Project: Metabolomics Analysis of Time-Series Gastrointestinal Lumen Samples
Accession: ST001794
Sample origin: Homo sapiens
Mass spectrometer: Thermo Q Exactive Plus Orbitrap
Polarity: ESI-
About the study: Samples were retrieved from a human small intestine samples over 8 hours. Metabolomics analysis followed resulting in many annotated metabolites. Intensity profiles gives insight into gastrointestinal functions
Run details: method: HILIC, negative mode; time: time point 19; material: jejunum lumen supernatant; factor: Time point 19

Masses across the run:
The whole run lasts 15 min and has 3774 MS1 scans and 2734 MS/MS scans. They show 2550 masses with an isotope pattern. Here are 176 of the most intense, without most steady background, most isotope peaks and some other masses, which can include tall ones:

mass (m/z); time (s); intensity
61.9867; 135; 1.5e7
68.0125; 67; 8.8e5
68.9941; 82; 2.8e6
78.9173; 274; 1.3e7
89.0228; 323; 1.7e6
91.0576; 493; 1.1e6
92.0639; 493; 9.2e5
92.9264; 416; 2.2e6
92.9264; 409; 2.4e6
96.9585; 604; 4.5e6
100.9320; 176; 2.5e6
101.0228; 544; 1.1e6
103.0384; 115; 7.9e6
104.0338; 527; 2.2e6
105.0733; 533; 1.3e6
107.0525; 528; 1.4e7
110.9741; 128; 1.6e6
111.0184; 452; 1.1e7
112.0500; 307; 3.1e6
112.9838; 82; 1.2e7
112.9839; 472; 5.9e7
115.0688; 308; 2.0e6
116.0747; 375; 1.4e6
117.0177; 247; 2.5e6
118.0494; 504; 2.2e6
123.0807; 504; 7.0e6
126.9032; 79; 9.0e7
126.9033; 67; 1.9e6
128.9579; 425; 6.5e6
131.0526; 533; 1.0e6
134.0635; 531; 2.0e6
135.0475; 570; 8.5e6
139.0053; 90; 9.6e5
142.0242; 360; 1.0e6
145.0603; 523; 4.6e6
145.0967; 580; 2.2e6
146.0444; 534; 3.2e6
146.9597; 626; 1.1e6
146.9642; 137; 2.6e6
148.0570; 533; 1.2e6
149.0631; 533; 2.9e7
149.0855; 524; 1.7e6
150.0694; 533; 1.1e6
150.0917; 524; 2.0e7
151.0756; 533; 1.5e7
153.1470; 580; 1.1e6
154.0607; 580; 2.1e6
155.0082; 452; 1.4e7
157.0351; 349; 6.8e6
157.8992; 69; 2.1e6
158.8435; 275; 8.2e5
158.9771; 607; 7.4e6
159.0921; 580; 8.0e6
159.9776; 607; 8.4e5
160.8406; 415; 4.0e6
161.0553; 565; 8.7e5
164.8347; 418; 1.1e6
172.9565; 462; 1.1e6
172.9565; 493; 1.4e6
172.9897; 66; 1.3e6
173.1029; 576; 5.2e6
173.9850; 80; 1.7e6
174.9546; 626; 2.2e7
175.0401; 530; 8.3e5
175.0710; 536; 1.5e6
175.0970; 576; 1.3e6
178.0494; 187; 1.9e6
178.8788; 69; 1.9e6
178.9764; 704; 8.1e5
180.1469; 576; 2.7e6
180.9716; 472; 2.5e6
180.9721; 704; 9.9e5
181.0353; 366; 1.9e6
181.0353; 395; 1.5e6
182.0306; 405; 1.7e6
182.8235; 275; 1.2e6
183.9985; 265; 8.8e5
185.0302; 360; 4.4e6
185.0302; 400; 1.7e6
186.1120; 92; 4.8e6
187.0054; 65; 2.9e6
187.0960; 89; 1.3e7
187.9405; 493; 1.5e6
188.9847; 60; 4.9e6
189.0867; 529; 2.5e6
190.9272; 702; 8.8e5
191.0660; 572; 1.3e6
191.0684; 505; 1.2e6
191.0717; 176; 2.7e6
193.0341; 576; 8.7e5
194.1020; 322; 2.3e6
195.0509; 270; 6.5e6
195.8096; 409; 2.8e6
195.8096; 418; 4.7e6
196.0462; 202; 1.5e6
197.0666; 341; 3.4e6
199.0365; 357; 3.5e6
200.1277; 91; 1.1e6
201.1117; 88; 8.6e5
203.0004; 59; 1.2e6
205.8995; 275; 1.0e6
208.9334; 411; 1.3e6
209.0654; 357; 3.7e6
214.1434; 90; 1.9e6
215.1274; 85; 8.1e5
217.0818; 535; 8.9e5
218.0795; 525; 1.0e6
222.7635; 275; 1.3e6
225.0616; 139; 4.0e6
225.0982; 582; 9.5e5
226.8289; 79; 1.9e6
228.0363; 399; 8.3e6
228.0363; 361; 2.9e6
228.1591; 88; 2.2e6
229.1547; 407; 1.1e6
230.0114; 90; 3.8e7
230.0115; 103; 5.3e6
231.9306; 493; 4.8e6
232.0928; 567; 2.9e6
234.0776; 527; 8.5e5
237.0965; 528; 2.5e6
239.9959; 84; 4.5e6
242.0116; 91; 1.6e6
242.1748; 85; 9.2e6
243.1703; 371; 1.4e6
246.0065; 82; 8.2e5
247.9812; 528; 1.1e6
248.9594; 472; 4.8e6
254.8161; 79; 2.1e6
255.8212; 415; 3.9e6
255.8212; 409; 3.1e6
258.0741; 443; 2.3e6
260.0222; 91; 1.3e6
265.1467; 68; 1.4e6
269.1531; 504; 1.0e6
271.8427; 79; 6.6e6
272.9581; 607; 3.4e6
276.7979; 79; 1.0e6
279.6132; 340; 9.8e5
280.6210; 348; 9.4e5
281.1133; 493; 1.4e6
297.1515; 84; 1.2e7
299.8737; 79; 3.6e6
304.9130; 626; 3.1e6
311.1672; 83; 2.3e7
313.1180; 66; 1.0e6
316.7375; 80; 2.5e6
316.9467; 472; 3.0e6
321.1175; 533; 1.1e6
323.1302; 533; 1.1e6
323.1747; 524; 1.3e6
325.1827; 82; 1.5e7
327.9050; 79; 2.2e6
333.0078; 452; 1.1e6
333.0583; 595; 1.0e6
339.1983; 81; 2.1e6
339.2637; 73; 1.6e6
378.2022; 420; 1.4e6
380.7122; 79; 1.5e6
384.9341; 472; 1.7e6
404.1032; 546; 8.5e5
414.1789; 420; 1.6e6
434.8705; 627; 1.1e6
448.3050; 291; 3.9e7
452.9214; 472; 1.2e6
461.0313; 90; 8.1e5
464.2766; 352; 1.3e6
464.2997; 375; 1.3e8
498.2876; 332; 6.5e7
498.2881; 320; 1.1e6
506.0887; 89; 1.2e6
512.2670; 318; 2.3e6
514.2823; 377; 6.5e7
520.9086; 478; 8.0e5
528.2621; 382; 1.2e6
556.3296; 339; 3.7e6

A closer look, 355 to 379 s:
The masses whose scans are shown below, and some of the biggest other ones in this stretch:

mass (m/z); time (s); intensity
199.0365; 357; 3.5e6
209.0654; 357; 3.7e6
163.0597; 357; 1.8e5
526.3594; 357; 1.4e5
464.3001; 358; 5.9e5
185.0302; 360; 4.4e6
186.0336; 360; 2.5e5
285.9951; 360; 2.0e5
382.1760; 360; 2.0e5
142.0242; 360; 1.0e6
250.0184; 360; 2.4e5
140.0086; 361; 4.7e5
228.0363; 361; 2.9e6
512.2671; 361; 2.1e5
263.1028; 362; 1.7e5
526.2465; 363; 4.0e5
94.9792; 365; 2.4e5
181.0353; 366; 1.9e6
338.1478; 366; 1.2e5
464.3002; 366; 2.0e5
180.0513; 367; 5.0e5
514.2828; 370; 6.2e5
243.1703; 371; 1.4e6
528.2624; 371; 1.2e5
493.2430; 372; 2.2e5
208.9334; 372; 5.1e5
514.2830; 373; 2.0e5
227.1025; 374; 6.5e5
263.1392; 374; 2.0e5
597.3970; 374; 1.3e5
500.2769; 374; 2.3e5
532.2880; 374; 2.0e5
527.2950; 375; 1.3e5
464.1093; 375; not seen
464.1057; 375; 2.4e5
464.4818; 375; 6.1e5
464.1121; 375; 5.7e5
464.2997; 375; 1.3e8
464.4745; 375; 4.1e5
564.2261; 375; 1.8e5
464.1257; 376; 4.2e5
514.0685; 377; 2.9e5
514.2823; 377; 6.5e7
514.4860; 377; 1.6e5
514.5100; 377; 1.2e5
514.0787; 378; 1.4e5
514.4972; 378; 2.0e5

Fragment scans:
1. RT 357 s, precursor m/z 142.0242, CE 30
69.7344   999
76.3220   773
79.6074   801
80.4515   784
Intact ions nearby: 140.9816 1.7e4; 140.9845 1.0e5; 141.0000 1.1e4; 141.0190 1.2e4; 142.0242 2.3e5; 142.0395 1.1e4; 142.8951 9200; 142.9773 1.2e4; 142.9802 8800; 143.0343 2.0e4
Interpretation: Ion formula probably C4H4N3O3-. A better scan would help confirm this. Some main peaks are unassigned, so the spectrum may be mixed.

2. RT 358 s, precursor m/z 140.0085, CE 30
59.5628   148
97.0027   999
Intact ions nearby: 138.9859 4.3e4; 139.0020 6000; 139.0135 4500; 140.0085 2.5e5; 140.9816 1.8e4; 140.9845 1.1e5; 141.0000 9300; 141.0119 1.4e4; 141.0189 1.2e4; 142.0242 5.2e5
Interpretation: Ion C4H2N3O3-, likely [M-H]- of C4H3N3O3; structure open. A better scan would help confirm this.
Peaks: m/z 97.0027 C3HN2O2- (loss of HNCO)

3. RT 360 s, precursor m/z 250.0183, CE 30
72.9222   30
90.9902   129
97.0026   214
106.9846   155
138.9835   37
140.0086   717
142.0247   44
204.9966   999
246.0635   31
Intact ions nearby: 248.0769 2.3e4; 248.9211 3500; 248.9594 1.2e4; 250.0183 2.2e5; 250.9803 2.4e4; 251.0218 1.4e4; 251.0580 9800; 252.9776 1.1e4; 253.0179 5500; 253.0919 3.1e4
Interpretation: Ion formula probably C6H5N5NaO5-. This ion alone may not settle the call.
Peaks: m/z 90.9902 C2N2NaO- (loss of C4H5N3O4) | m/z 106.9846 C2N2NaO2- (loss of C4H5N3O3) | m/z 140.0086 C4H2N3O3- (loss of C2H3N2NaO2) | m/z 142.0247 C4H4N3O3- (loss of C2HN2NaO2)

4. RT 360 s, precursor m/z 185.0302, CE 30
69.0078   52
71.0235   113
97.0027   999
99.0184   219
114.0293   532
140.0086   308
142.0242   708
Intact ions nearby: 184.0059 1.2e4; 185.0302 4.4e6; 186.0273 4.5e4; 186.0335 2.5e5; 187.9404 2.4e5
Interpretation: Ion formula probably C5H5N4O4-.
Peaks: m/z 69.0078 C2HN2O- (loss of C3H4N2O3) | m/z 71.0235 C2H3N2O- (loss of C3H2N2O3) | m/z 97.0027 C3HN2O2- (loss of C2H4N2O2) | m/z 99.0184 C3H3N2O2- (loss of C2H2N2O2) | m/z 114.0293 C3H4N3O2- (loss of C2HNO2) | m/z 140.0086 C4H2N3O3- (loss of CH3NO) | m/z 142.0242 C4H4N3O3- (loss of HNCO)

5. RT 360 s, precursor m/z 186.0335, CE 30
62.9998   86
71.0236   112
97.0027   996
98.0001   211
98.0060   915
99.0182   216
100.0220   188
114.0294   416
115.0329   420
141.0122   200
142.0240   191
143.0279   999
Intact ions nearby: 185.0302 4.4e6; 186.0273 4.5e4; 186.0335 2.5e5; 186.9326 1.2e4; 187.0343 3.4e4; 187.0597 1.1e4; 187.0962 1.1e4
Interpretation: Ion formula probably C5H5N4O4-. The selected precursor is its M+1 isotope peak.

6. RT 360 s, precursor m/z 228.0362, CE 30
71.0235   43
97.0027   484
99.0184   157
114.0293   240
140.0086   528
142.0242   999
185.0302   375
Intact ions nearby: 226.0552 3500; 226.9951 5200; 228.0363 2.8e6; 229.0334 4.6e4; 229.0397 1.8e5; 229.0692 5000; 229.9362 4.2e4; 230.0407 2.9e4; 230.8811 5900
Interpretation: Ion formula probably C6H6N5O5-.
Peaks: m/z 71.0235 C2H3N2O- (loss of C4H3N3O4) | m/z 97.0027 C3HN2O2- (loss of C3H5N3O3) | m/z 99.0184 C3H3N2O2- (loss of C3H3N3O3) | m/z 114.0293 C3H4N3O2- (loss of C3H2N2O3) | m/z 140.0086 C4H2N3O3- (loss of C2H4N2O2) | m/z 142.0242 C4H4N3O3- (loss of C2H2N2O2) | m/z 185.0302 C5H5N4O4- (loss of HNCO)

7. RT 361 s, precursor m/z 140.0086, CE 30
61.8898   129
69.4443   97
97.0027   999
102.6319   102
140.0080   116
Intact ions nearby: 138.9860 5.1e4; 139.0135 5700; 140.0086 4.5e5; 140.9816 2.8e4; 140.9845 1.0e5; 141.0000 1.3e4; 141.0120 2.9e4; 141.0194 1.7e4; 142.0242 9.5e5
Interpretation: Appears at about the same time as scan 3, whose fragments include this mass, so it may be a piece broken off in the ion source. From this scan alone: Ion C4H2N3O3-, likely [M-H]- of C4H3N3O3; structure open. A better scan would help confirm this.
Peaks: m/z 97.0027 C3HN2O2- (loss of HNCO) | m/z 140.0080 C4H2N3O3- (precursor)

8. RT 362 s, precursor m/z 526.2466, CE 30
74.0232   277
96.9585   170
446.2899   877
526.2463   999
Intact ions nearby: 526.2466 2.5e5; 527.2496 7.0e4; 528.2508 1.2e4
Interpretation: Ion C26H40NO8S-, likely [M-H]- of C26H41NO8S; structure open. Class: Steroids and steroid derivatives.
Peaks: m/z 74.0232 C2H4NO2- | m/z 96.9585 HO4S- | m/z 446.2899 C26H40NO5- (loss of SO3) | m/z 526.2463 C26H40NO8S- (precursor)
Possible structures for C26H41NO8S [M-H]- (probability): CC(CCC(=O)NCC(=O)O)C1CCC2C3C(=O)CC4CC(OS(=O)(=O)O)CCC4(C)C3CCC12C (in silico): 11% | something else: 89%

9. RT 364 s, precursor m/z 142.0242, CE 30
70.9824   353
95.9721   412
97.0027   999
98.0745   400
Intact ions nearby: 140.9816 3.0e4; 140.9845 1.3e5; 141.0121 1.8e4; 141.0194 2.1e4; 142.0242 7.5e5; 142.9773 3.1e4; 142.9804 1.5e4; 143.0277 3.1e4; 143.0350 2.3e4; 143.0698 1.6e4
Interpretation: Elutes with scan 4, whose fragments include this mass, so it may be a piece formed before the scan. Going by this scan only: Ion formula probably C4H4N3O3-. A better scan would help confirm this.

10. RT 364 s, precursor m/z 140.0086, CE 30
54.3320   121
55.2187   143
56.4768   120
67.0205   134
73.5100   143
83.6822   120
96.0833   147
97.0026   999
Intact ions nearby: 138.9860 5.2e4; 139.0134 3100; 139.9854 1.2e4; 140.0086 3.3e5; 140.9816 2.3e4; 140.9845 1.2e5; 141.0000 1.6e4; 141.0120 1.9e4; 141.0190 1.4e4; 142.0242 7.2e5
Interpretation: Appears at about the same time as scan 3, whose fragments include this mass, so it may be a piece broken off in the ion source. Without that clue: Ion C4H2N3O3-, likely [M-H]- of C4H3N3O3; structure open.
Peaks: m/z 97.0026 C3HN2O2- (loss of HNCO)

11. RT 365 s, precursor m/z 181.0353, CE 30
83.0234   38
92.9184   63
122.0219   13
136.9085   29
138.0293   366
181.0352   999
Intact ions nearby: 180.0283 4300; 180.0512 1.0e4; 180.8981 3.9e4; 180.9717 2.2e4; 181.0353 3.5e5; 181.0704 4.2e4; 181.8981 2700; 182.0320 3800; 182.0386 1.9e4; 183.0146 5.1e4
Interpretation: Tentatively 1-methyluric acid, Cn1c(=O)[nH]c2[nH]c(=O)[nH]c2c1=O or a related isomer (C6H6N4O3, [M-H]-).
Peaks: m/z 83.0234 C3H3N2O- (loss of C3H2N2O2) | m/z 138.0293 C5H4N3O2- (loss of HNCO) | m/z 181.0352 C6H5N4O3- (precursor)
Possible structures for C6H6N4O3 [M-H]- (probability): 1-methyluric acid, Cn1c(=O)[nH]c2[nH]c(=O)[nH]c2c1=O: 38% | 9-Methyluric acid, Cn1c(=O)[nH]c2c(=O)[nH]c(=O)[nH]c21: 8% | something else: 54%

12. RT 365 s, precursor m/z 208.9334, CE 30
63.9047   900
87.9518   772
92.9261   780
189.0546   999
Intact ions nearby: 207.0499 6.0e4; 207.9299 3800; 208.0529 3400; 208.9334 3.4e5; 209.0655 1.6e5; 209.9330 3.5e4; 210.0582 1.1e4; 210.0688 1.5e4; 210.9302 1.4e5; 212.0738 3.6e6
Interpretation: Likely inorganic or metal-containing ion.

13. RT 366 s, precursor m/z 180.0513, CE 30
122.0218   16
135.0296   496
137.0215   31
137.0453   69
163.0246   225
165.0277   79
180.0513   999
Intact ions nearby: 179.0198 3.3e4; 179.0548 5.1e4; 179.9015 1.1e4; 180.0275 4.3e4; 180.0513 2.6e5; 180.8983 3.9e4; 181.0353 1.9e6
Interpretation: Ion C6H6N5O2-, likely [M-H]- of C6H7N5O2; structure open.
Peaks: m/z 135.0296 C5H3N4O- (loss of CH3NO) | m/z 137.0453 C5H5N4O- (loss of HNCO) | m/z 180.0513 C6H6N5O2- (precursor)
Possible structures for C6H7N5O2 [M-H]- (probability): 2-imino-7-methyl-3H-purine-6,8-diol, Cn1c(=O)[nH]c2[nH]c(N)nc(=O)c21: 22% | 2-amino-9-methyl-1,7-dihydropurine-6,8-dione, Cn1c(=O)[nH]c2c(=O)[nH]c(N)nc21: 19% | 2-amino-3-methyl-7,9-dihydropurine-6,8-dione, Cn1c(N)nc(=O)c2[nH]c(=O)[nH]c21: 8% | Cn1c(=O)[nH]c2c(N)[nH]c(=O)nc21: 8% | 2-amino-4a,5,7,8-tetrahydropteridine-4,6-dione, NC1=NC(=O)C2NC(=O)CNC2=N1: 4% | something else: 39%

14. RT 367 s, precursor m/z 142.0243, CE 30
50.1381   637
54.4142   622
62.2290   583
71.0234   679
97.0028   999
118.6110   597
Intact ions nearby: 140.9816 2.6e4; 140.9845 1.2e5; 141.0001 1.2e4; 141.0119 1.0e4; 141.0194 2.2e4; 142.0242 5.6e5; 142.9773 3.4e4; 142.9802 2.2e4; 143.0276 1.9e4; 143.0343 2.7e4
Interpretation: Elutes with scan 4, whose fragments include this mass, so it may be a piece formed before the scan. From this scan alone: Ion formula probably C4H4N3O3-. A better scan would help confirm this.

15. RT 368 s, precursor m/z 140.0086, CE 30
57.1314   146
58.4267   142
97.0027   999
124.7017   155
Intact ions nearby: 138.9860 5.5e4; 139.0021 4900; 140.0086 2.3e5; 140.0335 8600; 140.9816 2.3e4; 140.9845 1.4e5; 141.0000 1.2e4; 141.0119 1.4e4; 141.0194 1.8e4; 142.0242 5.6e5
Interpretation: Comes out with scan 3, whose fragments include this mass, so it may be a piece broken off in the ion source. Without that clue: Ion C4H2N3O3-, likely [M-H]- of C4H3N3O3; structure open. A better scan would help confirm this.
Peaks: m/z 97.0027 C3HN2O2- (loss of HNCO)

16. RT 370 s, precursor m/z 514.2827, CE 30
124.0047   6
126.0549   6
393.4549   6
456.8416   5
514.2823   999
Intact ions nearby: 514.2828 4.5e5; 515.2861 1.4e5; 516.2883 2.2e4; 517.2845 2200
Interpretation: Ion formula probably C26H44NO7S-. A better scan would help confirm this.
Peaks: m/z 124.0047 C2H6NO3S- | m/z 126.0549 C6H8NO2- | m/z 514.2823 C26H44NO7S- (precursor)
Possible structures for C26H45NO7S [M-H]- (probability): CC(CCC(=O)NCCS(=O)(=O)O)C1CCC2C3(O)CCC4CC(O)CCC4(C)C3CC(O)C12C: 18% | taurohyocholic acid, CC(CCC(=O)NCCS(=O)(=O)O)C1CCC2C3C(O)C(O)C4CC(O)CCC4(C)C3CCC12C: 4% | something else: 78%

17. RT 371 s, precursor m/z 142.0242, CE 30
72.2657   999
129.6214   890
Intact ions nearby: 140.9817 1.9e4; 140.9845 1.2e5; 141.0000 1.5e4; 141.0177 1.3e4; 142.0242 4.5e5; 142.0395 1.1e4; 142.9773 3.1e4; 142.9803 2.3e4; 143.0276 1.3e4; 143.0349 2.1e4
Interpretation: Elutes with scan 4, which has this ion among its fragments, so it may be a piece broken off in the ion source. Going by this scan only: Ion formula probably C4H4N3O3-. A better scan would help confirm this. Some main peaks are unassigned, so the spectrum may be mixed.

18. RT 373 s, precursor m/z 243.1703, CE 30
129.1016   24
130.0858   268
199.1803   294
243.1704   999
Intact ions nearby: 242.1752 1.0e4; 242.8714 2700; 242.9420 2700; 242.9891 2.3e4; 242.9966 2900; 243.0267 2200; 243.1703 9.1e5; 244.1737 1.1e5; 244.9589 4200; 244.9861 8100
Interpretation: Ion C12H23N2O3-, likely [M-H]- of C12H24N2O3; structure open. Class: Carboxylic acids and derivatives.
Peaks: m/z 129.1016 C6H13N2O- (loss of C6H10O2) | m/z 130.0858 C6H12NO2- (loss of C6H11NO) | m/z 199.1803 C11H23N2O- (loss of CO2) | m/z 243.1704 C12H23N2O3- (precursor)

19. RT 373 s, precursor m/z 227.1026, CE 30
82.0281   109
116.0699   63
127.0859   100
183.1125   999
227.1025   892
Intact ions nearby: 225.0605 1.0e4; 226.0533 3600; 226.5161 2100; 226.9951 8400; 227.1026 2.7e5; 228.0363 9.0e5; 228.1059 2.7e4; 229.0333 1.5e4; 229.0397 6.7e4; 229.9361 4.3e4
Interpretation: [M-H]- of C10H16N2O4; probably Pyroglutamylvaline, CC(C)C(NC(=O)C1CCC(=O)N1)C(=O)O or a near isomer.
Peaks: m/z 82.0281 C4H4NO- (loss of C6H11NO3) | m/z 116.0699 C5H10NO2- (loss of C5H5NO2) | m/z 127.0859 C6H11N2O- (loss of C4H4O3) | m/z 183.1125 C9H15N2O2- (loss of CO2) | m/z 227.1025 C10H15N2O4- (precursor)

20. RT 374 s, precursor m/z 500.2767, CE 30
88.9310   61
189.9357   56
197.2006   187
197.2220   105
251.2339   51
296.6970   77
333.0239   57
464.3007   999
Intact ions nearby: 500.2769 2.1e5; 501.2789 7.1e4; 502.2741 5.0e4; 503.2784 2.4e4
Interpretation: [M+Cl]- of C26H43NO6; probably glycocholic acid, CC(CCC(=O)NCC(=O)O)C1CCC2C3C(O)CC4CC(O)CCC4(C)C3CC(O)C12C or a near isomer. This ion alone may not settle the call.
Peaks: m/z 251.2339 C17H31O- | m/z 464.3007 C26H42NO6- (loss of HCl)

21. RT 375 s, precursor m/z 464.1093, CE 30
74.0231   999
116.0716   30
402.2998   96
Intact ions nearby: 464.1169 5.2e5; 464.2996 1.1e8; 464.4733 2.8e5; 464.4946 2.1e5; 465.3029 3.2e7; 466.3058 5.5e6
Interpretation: Formula candidates: C28H18NO6- 0.08.

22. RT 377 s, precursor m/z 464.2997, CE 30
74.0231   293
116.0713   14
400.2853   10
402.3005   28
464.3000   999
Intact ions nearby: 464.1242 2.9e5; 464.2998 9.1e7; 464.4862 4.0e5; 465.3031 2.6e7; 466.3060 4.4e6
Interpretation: Comes out with scan 20, and together they fit one molecule, C26H43NO6, as [M+Cl]- there and [M-H]- here. That would make the ion C26H42NO6-.
Peaks: m/z 74.0231 C2H4NO2- | m/z 116.0713 C5H10NO2- | m/z 402.3005 C25H40NO3- (loss of CH2O3) | m/z 464.3000 C26H42NO6- (precursor)
Possible structures for C26H43NO6 [M-H]- (probability): glycohyocholic acid, CC(CCC(=O)NCC(=O)O)C1CCC2C3C(O)C(O)C4CC(O)CCC4(C)C3CCC12C: 16% | glycocholic acid, CC(CCC(=O)NCC(=O)O)C1CCC2C3C(O)CC4CC(O)CCC4(C)C3CC(O)C12C: 15% | CC(CCC(=O)NCC(=O)O)C1CCC2C3(O)CCC4CC(O)CCC4(C)C3CC(O)C12C: 3% | something else: 66%

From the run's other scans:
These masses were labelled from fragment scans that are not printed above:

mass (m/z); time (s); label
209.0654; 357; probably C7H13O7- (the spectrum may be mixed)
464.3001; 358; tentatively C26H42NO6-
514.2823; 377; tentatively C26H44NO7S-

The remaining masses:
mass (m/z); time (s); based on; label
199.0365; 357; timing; probably [M+Cl]- of the molecule that gives 209.0654 (C6H12O5)
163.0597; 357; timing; probably [M-H]- of the molecule that gives 209.0654 (C6H12O5)
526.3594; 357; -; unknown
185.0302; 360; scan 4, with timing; C5H5N4O4-, probably an in-source fragment of the molecule that gives 228.0363 (tentatively C6H6N5O5-)
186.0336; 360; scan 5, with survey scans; probably an isotope peak of 185.0302
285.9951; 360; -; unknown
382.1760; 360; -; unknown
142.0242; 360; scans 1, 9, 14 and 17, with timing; C4H4N3O3-, probably an in-source fragment of the molecule that gives 185.0302 (tentatively C5H5N4O4-)
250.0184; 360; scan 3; tentatively C6H5N5NaO5-
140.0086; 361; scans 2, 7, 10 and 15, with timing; C4H2N3O3-, probably an in-source fragment of the molecule that gives 185.0302 (tentatively C5H5N4O4-)
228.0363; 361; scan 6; tentatively C6H6N5O5-
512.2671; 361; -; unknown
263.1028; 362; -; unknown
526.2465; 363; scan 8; probably C26H41NO8S [M-H]-
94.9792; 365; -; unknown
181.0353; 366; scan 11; tentatively 1-methyluric acid or an isomer, C6H6N4O3 [M-H]-
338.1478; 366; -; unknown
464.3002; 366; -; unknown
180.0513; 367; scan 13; probably C6H7N5O2 [M-H]-
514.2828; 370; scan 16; tentatively C26H44NO7S-
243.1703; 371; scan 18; probably C12H24N2O3 [M-H]-
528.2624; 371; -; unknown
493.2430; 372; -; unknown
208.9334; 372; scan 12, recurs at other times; probably an inorganic or metal-containing ion (perhaps background, or a peak's tail)
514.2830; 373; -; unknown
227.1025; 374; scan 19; likely Pyroglutamylvaline or an isomer, C10H16N2O4 [M-H]-
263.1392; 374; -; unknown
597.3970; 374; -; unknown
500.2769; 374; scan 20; likely glycocholic acid or an isomer, C26H43NO6 [M+Cl]-
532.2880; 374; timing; probably [M-H+HCOONa]- of the molecule that gives 500.2769 (likely glycocholic acid or an isomer)
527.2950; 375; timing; probably [M+NO3]- of the molecule that gives 500.2769 (likely glycocholic acid or an isomer)
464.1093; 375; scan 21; unknown
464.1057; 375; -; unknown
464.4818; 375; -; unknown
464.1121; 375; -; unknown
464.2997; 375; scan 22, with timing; probably [M-H]- of the molecule that gives 500.2769 (likely glycocholic acid or an isomer)
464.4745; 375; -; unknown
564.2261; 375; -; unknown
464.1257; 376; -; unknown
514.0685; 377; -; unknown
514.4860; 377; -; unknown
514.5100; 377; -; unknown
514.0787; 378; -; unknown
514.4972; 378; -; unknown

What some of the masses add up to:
- At 357 s, 3 masses probably come from one molecule, C6H12O5: 209.0654 [M+HCOO]-, 163.0597 [M-H]- and 199.0365 [M+Cl]-.
- At 374 s, 4 masses probably come from one molecule, likely glycocholic acid or an isomer (C26H43NO6): 500.2769 [M+Cl]-, 464.2997 [M-H]-, 527.2950 [M+NO3]- and 532.2880 [M-H+HCOONa]-.